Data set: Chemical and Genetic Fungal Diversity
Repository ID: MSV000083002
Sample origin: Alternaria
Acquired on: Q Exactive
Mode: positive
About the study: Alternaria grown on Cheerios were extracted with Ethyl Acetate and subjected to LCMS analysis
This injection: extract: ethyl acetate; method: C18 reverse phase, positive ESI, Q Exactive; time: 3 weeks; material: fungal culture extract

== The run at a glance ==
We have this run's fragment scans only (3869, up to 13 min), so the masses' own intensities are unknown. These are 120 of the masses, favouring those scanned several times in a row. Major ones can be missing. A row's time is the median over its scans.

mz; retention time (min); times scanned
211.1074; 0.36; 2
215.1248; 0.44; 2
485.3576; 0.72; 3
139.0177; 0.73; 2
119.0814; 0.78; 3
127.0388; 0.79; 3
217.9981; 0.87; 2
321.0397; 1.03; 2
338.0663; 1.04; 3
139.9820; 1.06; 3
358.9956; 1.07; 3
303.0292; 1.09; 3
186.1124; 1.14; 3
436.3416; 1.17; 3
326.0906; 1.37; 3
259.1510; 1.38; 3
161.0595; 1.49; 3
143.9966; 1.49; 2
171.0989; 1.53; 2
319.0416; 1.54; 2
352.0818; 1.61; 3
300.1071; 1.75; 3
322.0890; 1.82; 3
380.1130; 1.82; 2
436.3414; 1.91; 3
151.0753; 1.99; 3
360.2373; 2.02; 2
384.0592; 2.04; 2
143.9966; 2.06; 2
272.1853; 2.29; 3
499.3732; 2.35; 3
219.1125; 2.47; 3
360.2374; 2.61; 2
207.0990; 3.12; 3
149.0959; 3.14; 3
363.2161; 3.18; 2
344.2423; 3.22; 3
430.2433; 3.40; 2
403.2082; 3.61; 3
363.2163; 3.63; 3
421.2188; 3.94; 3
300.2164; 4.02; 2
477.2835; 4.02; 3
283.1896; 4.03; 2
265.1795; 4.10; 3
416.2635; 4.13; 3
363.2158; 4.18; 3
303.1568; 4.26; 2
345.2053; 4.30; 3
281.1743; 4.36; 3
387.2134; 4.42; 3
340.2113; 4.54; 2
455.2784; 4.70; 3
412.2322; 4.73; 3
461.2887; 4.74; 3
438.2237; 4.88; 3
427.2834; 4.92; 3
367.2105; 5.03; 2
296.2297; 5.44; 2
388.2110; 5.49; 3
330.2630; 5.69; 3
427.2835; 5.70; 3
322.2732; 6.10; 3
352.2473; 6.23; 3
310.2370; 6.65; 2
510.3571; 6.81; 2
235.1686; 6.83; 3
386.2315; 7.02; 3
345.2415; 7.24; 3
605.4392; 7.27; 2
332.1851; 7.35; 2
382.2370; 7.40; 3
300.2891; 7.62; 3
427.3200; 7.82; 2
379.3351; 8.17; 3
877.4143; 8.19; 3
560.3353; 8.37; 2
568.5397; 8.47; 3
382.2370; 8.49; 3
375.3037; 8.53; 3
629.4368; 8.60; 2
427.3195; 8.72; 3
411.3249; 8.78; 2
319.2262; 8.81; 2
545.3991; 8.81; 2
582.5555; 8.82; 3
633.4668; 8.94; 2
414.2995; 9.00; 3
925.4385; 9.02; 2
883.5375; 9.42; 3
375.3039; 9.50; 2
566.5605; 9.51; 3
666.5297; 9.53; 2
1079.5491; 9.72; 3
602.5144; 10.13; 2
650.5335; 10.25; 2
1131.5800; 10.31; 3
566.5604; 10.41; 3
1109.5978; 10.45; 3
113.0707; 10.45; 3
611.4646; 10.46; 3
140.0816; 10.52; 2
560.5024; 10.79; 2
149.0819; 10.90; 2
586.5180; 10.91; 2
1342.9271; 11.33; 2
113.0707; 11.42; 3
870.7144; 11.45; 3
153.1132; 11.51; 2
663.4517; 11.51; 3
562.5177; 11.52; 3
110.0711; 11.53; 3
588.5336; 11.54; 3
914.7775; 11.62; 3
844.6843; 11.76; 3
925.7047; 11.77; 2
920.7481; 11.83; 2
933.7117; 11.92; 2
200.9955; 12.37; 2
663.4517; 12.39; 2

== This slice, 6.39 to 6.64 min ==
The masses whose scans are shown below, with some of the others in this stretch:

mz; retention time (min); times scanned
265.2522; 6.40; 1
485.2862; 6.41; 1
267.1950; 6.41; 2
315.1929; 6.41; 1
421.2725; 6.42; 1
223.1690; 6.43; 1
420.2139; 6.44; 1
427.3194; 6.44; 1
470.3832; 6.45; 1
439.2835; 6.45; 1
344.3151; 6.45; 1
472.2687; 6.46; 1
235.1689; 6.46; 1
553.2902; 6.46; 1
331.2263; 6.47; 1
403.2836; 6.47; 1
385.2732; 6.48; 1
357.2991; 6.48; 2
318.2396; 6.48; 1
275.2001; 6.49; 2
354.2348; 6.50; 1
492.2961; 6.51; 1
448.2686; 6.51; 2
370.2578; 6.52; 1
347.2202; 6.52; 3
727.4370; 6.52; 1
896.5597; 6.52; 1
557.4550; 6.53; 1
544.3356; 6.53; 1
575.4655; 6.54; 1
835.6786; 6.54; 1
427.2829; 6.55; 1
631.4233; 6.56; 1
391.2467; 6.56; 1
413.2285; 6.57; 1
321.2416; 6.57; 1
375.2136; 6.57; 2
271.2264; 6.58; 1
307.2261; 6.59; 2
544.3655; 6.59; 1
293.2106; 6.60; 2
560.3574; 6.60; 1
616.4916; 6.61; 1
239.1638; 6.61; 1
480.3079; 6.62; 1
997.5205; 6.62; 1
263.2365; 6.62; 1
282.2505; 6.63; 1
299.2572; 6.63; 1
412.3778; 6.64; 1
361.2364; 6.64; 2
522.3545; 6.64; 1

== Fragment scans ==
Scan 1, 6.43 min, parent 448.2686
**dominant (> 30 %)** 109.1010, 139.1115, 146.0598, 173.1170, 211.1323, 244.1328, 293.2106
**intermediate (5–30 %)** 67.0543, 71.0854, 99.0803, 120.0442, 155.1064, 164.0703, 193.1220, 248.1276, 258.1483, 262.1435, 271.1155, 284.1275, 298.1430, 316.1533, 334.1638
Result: Ion formula probably C25H38NO6+. Confidence 0.81.
Peak formulas, by exact mass: 334.1638 C18H24NO5+ | 316.1533 C18H22NO4+ | 293.2106 C18H29O3+ | 262.1435 C15H20NO3+ | 258.1483 C16H20NO2+ | 248.1276 C14H18NO3+ | 244.1328 C15H18NO2+ | 211.1323 C12H19O3+ | 193.1220 C12H17O2+ | 173.1170 C9H17O3+ | 164.0703 C9H10NO2+ | 155.1064 C9H15O2+ | 146.0598 C9H8NO+ | 139.1115 C9H15O+ | 120.0442 C7H6NO+ | 109.1010 C8H13+ | 99.0803 C6H11O+ | 71.0854 C5H11+ | 67.0543 C5H7+

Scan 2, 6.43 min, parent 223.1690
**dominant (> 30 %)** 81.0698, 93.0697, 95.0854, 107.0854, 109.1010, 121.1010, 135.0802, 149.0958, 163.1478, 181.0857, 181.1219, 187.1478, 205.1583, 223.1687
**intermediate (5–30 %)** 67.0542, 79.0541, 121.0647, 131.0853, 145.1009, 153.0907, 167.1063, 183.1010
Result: The ion is C14H23O2+. Confidence 1.00.
Peak formulas, by exact mass: 223.1687 C14H23O2+ (precursor) | 205.1583 C14H21O+ (H2O lost) | 187.1478 C14H19+ (2 H2O lost) | 181.1219 C11H17O2+ (C3H6 lost) | 167.1063 C10H15O2+ (C4H8 lost) | 163.1478 C12H19+ (C2H4O2 lost) | 153.0907 C9H13O2+ (C5H10 lost) | 149.0958 C10H13O+ (C4H10O lost) | 145.1009 C11H13+ | 135.0802 C9H11O+ (C5H12O lost) | 121.0647 C8H9O+ | 109.1010 C8H13+ | 107.0854 C8H11+ | 95.0854 C7H11+ | 93.0697 C7H9+ | 81.0698 C6H9+ | 79.0541 C6H7+ | 67.0542 C5H7+

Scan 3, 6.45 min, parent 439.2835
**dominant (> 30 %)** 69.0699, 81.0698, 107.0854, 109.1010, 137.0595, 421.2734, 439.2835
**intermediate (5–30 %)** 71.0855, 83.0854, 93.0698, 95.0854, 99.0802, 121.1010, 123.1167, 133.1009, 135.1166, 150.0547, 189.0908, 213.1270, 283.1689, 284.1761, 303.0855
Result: The ion is C28H39O4+. Confidence 0.99.
Peak formulas, by exact mass: 439.2835 C28H39O4+ (precursor) | 421.2734 C28H37O3+ (H2O lost) | 284.1761 C19H24O2+• | 283.1689 C19H23O2+ | 213.1270 C15H17O+ | 189.0908 C12H13O2+ | 137.0595 C8H9O2+ | 135.1166 C10H15+ | 133.1009 C10H13+ | 123.1167 C9H15+ | 109.1010 C8H13+ | 107.0854 C8H11+ | 99.0802 C6H11O+ | 95.0854 C7H11+ | 93.0698 C7H9+ | 83.0854 C6H11+ | 81.0698 C6H9+ | 71.0855 C5H11+ | 69.0699 C5H9+

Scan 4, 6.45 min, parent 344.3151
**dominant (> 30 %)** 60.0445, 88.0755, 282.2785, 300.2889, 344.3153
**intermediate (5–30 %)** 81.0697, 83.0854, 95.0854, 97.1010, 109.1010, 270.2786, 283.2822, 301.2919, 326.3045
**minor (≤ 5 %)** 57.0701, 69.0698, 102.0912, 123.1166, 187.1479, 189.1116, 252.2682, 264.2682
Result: The ion is C20H42NO3+. Confidence 0.98.
Candidates for C20H41NO3 [M+H]+, with the chance of each: 4-(hydroxymethyl)-2-methyl-6-tetradecyl-1,3-oxazinan-5-ol, CCCCCCCCCCCCCCC1OC(C)NC(CO)C1O, p=39% | something else, p=61%
Peak formulas, by exact mass: 344.3153 C20H42NO3+ (precursor) | 326.3045 C20H40NO2+ (H2O lost) | 300.2889 C18H38NO2+ (C2H4O lost) | 282.2785 C18H36NO+ (C2H6O2 lost) | 270.2786 C17H36NO+ (C3H6O2 lost) | 264.2682 C18H34N+ | 252.2682 C17H34N+ (C3H8O3 lost) | 123.1166 C9H15+ | 109.1010 C8H13+ | 102.0912 C5H12NO+ | 97.1010 C7H13+ | 95.0854 C7H11+ | 88.0755 C4H10NO+ | 83.0854 C6H11+ | 81.0697 C6H9+ | 69.0698 C5H9+ | 60.0445 C2H6NO+

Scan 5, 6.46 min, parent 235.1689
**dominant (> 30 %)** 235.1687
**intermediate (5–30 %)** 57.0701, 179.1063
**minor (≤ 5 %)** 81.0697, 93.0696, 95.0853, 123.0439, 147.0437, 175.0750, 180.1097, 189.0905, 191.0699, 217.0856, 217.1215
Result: [M+H]+ of C15H22O2, probably 3,5-Ditert-butyl-4-hydroxybenzaldehyde, CC(C)(C)c1cc(C=O)cc(C(C)(C)C)c1O. Confidence 0.87.
Candidates for C15H22O2 [M+H]+, with the chance of each: 3,5-Ditert-butyl-4-hydroxybenzaldehyde, CC(C)(C)c1cc(C=O)cc(C(C)(C)C)c1O, p=87% | 3,5-Di-tert-butylsalicylaldehyde, CC(C)(C)c1cc(C=O)c(O)c(C(C)(C)C)c1, p=6% | something else, p=7%
Peak formulas, by exact mass: 235.1687 C15H23O2+ (precursor) | 179.1063 C11H15O2+ (C4H8 lost) | 57.0701 C4H9+

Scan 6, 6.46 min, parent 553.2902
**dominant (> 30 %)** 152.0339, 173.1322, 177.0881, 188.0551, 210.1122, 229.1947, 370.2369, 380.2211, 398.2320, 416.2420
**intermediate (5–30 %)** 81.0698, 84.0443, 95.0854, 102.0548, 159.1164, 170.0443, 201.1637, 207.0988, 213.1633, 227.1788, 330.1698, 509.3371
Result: Small ions: 173.1322 C13H17+, 170.0443 C7H8NO4+, 159.1164 C12H15+, 102.0548 C4H8NO2+, 95.0854 C7H11+, 84.0443 C4H6NO+, 81.0698 C6H9+. Commonly read as 84.0443 (glutamate or glutamine fragment), though other structures fit. Ranked ion formulas (unconfirmed): C31H41N2O7+, score 0.26. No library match.

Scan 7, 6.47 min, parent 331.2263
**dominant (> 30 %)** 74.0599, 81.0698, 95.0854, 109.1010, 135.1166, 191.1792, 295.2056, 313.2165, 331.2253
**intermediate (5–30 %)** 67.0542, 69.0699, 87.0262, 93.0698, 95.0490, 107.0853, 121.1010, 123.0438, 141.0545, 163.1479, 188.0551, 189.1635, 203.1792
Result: The ion is C21H31O3+. Confidence 1.00. Likely class: Prenol lipids.
Peak formulas, by exact mass: 331.2253 C21H31O3+ (precursor) | 313.2165 C21H29O2+ (H2O lost) | 295.2056 C21H27O+ (2 H2O lost) | 203.1792 C15H23+ | 191.1792 C14H23+ | 189.1635 C14H21+ | 163.1479 C12H19+ | 141.0545 C7H9O3+ | 135.1166 C10H15+ | 123.0438 C7H7O2+ | 109.1010 C8H13+ | 107.0853 C8H11+ | 95.0854 C7H11+ | 95.0490 C6H7O+ | 93.0698 C7H9+ | 81.0698 C6H9+ | 69.0699 C5H9+ | 67.0542 C5H7+

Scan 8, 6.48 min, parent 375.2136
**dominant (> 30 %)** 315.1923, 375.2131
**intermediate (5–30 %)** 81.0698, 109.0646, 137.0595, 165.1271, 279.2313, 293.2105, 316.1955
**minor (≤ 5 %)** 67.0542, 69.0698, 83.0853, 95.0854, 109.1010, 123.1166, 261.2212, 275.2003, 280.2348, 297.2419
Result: Ion C20H32NaO5+, likely [M+Na]+ of C20H32O5; structure open. Confidence 0.95.
Candidates for C20H32O5 [M+Na]+, with the chance of each: CC(=O)OC1C(O)C2C(C)(C)CCCC2(C)C2C(=O)CC(C)OC12C, p=10% | 4-O-acetyl hygrophorone C12, CCCCCCCCCCCCC(=O)C1(O)C(=O)C=CC1OC(C)=O, p=5% | something else, p=85%
Peak formulas, by exact mass: 375.2131 C20H32NaO5+ (precursor) | 315.1923 C18H28NaO3+ (C2H4O2 lost) | 293.2105 C18H29O3+ (C2H3NaO2 lost) | 279.2313 C18H31O2+ (C2HNaO3 lost) | 165.1271 C11H17O+ | 137.0595 C8H9O2+ | 109.0646 C7H9O+ | 95.0854 C7H11+ | 81.0698 C6H9+

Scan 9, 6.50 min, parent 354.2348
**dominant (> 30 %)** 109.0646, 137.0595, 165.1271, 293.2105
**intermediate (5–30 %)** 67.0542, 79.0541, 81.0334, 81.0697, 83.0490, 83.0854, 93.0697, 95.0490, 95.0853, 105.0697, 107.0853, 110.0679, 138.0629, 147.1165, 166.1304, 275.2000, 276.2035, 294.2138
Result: Ion formula probably C20H33O5+. What was isolated is the M+1 isotope of that ion. Confidence 0.50.

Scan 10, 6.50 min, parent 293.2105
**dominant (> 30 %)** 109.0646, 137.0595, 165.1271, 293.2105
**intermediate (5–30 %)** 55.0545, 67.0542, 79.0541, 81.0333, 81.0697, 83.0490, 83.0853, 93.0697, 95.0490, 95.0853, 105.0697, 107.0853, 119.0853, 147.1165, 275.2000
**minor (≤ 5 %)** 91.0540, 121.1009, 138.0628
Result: The ion is C18H29O3+. Confidence 0.99.
Peak formulas, by exact mass: 293.2105 C18H29O3+ (precursor) | 275.2000 C18H27O2+ (H2O lost) | 165.1271 C11H17O+ | 147.1165 C11H15+ | 137.0595 C8H9O2+ | 119.0853 C9H11+ | 109.0646 C7H9O+ | 107.0853 C8H11+ | 105.0697 C8H9+ | 95.0853 C7H11+ | 95.0490 C6H7O+ | 93.0697 C7H9+ | 91.0540 C7H7+ | 83.0853 C6H11+ | 83.0490 C5H7O+ | 81.0697 C6H9+ | 81.0333 C5H5O+ | 79.0541 C6H7+ | 67.0542 C5H7+ | 55.0545 C4H7+

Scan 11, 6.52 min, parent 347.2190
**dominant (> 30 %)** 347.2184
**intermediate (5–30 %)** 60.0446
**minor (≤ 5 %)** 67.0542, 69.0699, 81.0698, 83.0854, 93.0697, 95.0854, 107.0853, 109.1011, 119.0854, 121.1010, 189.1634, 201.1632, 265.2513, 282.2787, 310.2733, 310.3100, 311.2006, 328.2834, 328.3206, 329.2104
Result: Small ions: 119.0854 C9H11+, 109.1011 C8H13+, 107.0853 C8H11+, 95.0854 C7H11+, 93.0697 C7H9+, 83.0854 C6H11+, 81.0698 C6H9+, 69.0699 C5H9+, 67.0542 C5H7+, 60.0446 C2H6NO+. Formula: undetermined. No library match.

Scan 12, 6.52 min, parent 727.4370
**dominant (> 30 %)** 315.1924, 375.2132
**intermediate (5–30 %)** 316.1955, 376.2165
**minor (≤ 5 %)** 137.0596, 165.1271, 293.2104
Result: Appears at about the same time as scan 8, and together they fit one molecule, C20H32O5, as [M+Na]+ there and [2M+Na]+ here. Without that clue: Ranked ion formulas (unconfirmed): C35H68O13P+, score 0.36. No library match.

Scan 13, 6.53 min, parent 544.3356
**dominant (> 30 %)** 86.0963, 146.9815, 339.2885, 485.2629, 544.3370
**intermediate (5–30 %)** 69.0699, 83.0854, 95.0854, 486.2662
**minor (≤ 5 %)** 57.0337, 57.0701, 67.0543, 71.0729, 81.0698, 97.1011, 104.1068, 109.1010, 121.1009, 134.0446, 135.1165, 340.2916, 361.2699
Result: The ion is C26H52NNaO7P+. Confidence 0.99. Likely class: Glycerophospholipids.
Peak formulas, by exact mass: 544.3370 C26H52NNaO7P+ (precursor) | 485.2629 C23H43NaO7P+ (C3H9N lost) | 339.2885 C21H39O3+ | 146.9815 C2H5NaO4P+ | 97.1011 C7H13+ | 95.0854 C7H11+ | 86.0963 C5H12N+ | 83.0854 C6H11+ | 81.0698 C6H9+ | 69.0699 C5H9+

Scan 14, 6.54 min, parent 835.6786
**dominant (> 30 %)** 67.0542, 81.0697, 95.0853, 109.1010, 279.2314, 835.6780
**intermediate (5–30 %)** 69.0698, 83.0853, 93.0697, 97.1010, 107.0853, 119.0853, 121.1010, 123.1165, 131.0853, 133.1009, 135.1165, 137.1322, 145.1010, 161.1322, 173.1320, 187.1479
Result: Small ions: 173.1320 C13H17+, 161.1322 C12H17+, 145.1010 C11H13+, 137.1322 C10H17+, 135.1165 C10H15+, 133.1009 C10H13+, 131.0853 C10H11+, 123.1165 C9H15+, 119.0853 C9H11+, 109.1010 C8H13+, 107.0853 C8H11+, 97.1010 C7H13+, 95.0853 C7H11+, 93.0697 C7H9+, 83.0853 C6H11+, 81.0697 C6H9+, 69.0698 C5H9+, 67.0542 C5H7+. Formula: undetermined. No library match.

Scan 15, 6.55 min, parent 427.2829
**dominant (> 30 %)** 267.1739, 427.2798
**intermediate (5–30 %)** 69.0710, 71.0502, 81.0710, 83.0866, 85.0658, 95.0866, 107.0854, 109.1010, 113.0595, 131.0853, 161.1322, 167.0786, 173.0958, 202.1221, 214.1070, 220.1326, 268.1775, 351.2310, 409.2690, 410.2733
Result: Small ions: 161.1322 C12H17+, 131.0853 C10H11+, 113.0595 C6H9O2+, 109.1010 C8H13+, 107.0854 C8H11+. Formula: undetermined. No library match.

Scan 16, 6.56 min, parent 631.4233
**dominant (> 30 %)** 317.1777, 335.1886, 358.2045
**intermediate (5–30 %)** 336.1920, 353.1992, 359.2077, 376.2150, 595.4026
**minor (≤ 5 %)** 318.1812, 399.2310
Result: A weak lead: HexCer 27:3;O4, C33H59NO10, [M+H]+. What was isolated is the M+1 isotope of that ion. Confidence 0.56.

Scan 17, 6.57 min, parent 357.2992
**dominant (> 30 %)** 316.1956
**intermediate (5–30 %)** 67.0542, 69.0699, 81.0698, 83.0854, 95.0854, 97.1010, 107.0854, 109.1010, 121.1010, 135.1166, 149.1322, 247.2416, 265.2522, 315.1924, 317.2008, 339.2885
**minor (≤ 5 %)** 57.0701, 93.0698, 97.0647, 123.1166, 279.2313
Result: The ion is C21H41O4+. Much of the strong signal is not assigned to this ion.

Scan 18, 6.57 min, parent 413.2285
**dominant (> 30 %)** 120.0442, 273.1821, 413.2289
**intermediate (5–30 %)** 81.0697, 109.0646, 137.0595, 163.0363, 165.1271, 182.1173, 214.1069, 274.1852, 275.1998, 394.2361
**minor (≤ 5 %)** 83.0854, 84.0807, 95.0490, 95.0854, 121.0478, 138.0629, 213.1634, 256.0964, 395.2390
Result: Ion C23H34NaO5+, likely [M+Na]+ of C23H34O5; structure open. A better scan would help confirm this. Confidence 0.91.
Candidates for C23H34O5 [M+Na]+, with the chance of each: Tricycloalternarene D, CC(=O)COC(C)CCCC(C)C1=CCC2(C)OC3=C(CC12)C(=O)C(O)CC3, p=37% | CC(=O)OCC(C)CCCC(C)C1=CCC2(C)OC3=C(CC12)C(=O)C(O)CC3, p=9% | something else, p=54%
Peak formulas, by exact mass: 413.2289 C23H34NaO5+ (precursor) | 275.1998 C18H27O2+ | 273.1821 C16H26NaO2+ | 213.1634 C16H21+ | 165.1271 C11H17O+ | 163.0363 C7H8NaO3+ | 137.0595 C8H9O2+ | 109.0646 C7H9O+ | 95.0854 C7H11+ | 95.0490 C6H7O+ | 83.0854 C6H11+ | 81.0697 C6H9+

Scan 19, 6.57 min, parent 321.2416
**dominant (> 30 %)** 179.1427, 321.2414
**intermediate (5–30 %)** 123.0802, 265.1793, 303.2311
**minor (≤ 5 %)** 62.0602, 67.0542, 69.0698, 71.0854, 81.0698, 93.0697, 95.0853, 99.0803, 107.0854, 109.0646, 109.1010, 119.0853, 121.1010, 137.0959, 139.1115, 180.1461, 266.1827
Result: A weak lead: FA 20:4;O, C20H32O3, [M+H]+. Confidence 0.53.
Peak formulas, by exact mass: 321.2414 C20H33O3+ (precursor) | 303.2311 C20H31O2+ (H2O lost) | 265.1793 C16H25O3+ (C4H8 lost) | 179.1427 C12H19O+ | 123.0802 C8H11O+ | 119.0853 C9H11+ | 109.1010 C8H13+ | 109.0646 C7H9O+ | 107.0854 C8H11+ | 99.0803 C6H11O+ | 95.0853 C7H11+ | 93.0697 C7H9+ | 81.0698 C6H9+ | 71.0854 C5H11+ | 69.0698 C5H9+

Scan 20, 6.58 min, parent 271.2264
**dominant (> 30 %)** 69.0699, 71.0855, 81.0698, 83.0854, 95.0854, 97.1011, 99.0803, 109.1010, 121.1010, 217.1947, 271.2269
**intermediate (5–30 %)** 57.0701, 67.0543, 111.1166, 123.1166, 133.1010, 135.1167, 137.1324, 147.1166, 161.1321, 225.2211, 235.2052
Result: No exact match. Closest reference: FA 18:2;O ([M+H]+ 297.2424), shifted by -26.0157 (-C2H2). Likely C16H30O3, observed as [M+H]+. Most simply C2H2 fewer, position undetermined. The scaffold is a hypothesis.
Peak formulas, by exact mass: 271.2269 C16H31O3+ (precursor) | 235.2052 C16H27O+ (2 H2O lost) | 217.1947 C16H25+ (3 H2O lost) | 147.1166 C11H15+ | 137.1324 C10H17+ | 135.1167 C10H15+ | 133.1010 C10H13+ | 123.1166 C9H15+ | 111.1166 C8H15+ | 109.1010 C8H13+ | 99.0803 C6H11O+ | 97.1011 C7H13+ | 95.0854 C7H11+ | 83.0854 C6H11+ | 81.0698 C6H9+ | 71.0855 C5H11+ | 69.0699 C5H9+ | 67.0543 C5H7+ | 57.0701 C4H9+

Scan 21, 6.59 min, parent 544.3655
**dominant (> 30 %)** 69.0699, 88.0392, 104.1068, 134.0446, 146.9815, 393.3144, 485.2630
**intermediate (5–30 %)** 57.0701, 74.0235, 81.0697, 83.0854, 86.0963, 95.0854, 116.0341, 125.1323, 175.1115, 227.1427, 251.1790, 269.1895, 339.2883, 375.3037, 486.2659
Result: Small ions: 125.1323 C9H17+, 116.0341 C4H6NO3+, 104.1068 C5H14NO+, 95.0854 C7H11+, 88.0392 C3H6NO2+, 86.0963 C5H12N+, 83.0854 C6H11+, 81.0697 C6H9+, 74.0235 C2H4NO2+, 69.0699 C5H9+, 57.0701 C4H9+. Commonly read as 104.1068 (choline), 86.0963 (leucine or isoleucine immonium), though other structures fit. Ranked ion formulas (unconfirmed): C29H54NO6S+, score 0.43. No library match.

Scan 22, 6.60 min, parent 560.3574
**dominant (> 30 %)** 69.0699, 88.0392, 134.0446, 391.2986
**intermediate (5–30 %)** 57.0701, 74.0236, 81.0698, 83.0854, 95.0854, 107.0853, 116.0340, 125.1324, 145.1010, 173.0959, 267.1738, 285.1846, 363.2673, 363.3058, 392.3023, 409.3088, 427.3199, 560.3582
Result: Ion C32H50NO7+, likely [M+H]+ of C32H49NO7; structure open. Confidence 0.81.
Peak formulas, by exact mass: 560.3582 C32H50NO7+ (precursor) | 427.3199 C28H43O3+ | 409.3088 C28H41O2+ | 391.2986 C28H39O+ | 363.2673 C26H35O+ | 285.1846 C19H25O2+ | 267.1738 C19H23O+ | 173.0959 C12H13O+ | 145.1010 C11H13+ | 134.0446 C4H8NO4+ | 125.1324 C9H17+ | 116.0340 C4H6NO3+ | 107.0853 C8H11+ | 95.0854 C7H11+ | 88.0392 C3H6NO2+ | 83.0854 C6H11+ | 81.0698 C6H9+ | 74.0236 C2H4NO2+ | 69.0699 C5H9+ | 57.0701 C4H9+

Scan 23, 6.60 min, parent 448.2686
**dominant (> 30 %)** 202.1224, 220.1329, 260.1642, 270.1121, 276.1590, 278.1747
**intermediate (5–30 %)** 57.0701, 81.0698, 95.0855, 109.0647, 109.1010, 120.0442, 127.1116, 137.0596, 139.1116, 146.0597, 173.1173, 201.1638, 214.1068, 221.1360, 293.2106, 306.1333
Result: Ion formula probably C25H38NO6+. A better scan would help confirm this. Confidence 0.77.
Peak formulas, by exact mass: 306.1333 C16H20NO5+ | 293.2106 C18H29O3+ | 278.1747 C16H24NO3+ | 276.1590 C16H22NO3+ | 260.1642 C16H22NO2+ | 220.1329 C13H18NO2+ | 214.1068 C10H16NO4+ | 202.1224 C13H16NO+ | 201.1638 C15H21+ | 173.1173 C9H17O3+ | 146.0597 C9H8NO+ | 139.1116 C9H15O+ | 137.0596 C8H9O2+ | 127.1116 C8H15O+ | 120.0442 C7H6NO+ | 109.1010 C8H13+ | 109.0647 C7H9O+ | 95.0855 C7H11+ | 81.0698 C6H9+ | 57.0701 C4H9+

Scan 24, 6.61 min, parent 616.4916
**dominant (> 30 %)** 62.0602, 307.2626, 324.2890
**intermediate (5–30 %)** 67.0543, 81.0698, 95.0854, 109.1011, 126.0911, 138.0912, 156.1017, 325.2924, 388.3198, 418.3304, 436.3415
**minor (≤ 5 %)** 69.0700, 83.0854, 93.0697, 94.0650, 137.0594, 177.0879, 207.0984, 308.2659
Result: Ranked ion formulas (unconfirmed): C38H66NO5+, score 0.82. Under C38H66NO5+: assigned product ions: 436.3415 C26H46NO4+, 418.3304 C26H44NO3+, 388.3198 C25H42NO2+, 324.2890 C20H38NO2+, 307.2626 C20H35O2+, 156.1017 C8H14NO2+, 109.1011 C8H13+, 95.0854 C7H11+, 83.0854 C6H11+, 81.0698 C6H9+, 69.0700 C5H9+, 67.0543 C5H7+. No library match.

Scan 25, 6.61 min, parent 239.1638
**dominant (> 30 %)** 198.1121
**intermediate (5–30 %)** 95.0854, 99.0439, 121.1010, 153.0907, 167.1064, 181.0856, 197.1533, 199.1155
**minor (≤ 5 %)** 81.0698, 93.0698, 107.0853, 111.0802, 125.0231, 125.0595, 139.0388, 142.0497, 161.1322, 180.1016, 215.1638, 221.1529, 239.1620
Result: Ion formula probably C14H23O3+. Much of the strong signal is not assigned to this ion.

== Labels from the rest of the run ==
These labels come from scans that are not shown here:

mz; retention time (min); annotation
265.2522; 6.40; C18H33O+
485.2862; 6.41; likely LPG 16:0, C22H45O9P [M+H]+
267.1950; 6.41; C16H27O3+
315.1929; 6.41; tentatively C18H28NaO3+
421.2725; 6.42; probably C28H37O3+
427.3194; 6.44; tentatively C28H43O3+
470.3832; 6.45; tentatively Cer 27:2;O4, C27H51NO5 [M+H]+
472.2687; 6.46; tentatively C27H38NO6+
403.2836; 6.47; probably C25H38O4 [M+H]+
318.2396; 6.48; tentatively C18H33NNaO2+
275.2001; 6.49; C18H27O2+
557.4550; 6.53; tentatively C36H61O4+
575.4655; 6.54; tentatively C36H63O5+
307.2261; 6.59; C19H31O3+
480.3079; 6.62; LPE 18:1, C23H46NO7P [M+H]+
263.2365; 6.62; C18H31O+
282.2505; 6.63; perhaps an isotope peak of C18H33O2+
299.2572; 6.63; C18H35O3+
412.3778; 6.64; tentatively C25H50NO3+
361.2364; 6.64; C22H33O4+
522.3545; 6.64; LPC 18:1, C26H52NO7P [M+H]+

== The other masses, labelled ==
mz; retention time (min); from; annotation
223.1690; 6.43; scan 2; C14H23O2+
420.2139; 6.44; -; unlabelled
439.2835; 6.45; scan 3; C28H39O4+
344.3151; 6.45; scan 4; C20H42NO3+
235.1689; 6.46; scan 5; likely 3,5-Ditert-butyl-4-hydroxybenzaldehyde, C15H22O2 [M+H]+, usually a lab contaminant
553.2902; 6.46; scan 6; unlabelled
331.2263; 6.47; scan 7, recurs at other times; C21H31O3+ (perhaps background, or a peak's tail)
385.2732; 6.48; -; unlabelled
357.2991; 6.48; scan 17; probably C21H41O4+ (the spectrum may be mixed)
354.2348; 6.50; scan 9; perhaps an isotope peak of C20H33O5+
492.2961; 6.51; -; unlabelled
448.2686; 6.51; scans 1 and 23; tentatively C25H38NO6+
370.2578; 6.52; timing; probably [M+NH4]+ of the molecule that gives 375.2136 (C20H32O5)
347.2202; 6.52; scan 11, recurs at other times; unlabelled (perhaps background, or a peak's tail)
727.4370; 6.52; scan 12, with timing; probably [2M+Na]+ of the molecule that gives 375.2136 (C20H32O5)
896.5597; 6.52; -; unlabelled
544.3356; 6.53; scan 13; C26H52NNaO7P+
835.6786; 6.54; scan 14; unlabelled
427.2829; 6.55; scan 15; unlabelled
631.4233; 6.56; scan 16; perhaps an isotope peak of C33H60NO10+
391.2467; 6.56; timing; probably [M+H]+ of the molecule that gives 413.2285 (C23H34O5)
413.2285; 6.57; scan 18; probably C23H34O5 [M+Na]+
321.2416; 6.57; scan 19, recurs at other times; tentatively FA 20:4;O, C20H32O3 [M+H]+ (perhaps background, or a peak's tail)
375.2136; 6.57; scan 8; probably C20H32O5 [M+Na]+
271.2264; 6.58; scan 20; probably C16H30O3 [M+H]+
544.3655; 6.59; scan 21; unlabelled
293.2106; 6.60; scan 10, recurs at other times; C18H29O3+ (perhaps background, or a peak's tail)
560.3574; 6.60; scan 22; probably C32H49NO7 [M+H]+
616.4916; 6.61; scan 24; unlabelled
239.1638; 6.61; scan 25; tentatively C14H23O3+ (the spectrum may be mixed)
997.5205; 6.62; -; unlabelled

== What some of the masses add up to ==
- At 6.57 min, 2 masses probably come from one molecule, C23H34O5: 413.2285 [M+Na]+ and 391.2467 [M+H]+.
- At 6.57 min, 3 masses probably come from one molecule, C20H32O5: 375.2136 [M+Na]+, 370.2578 [M+NH4]+ and 727.4370 [2M+Na]+.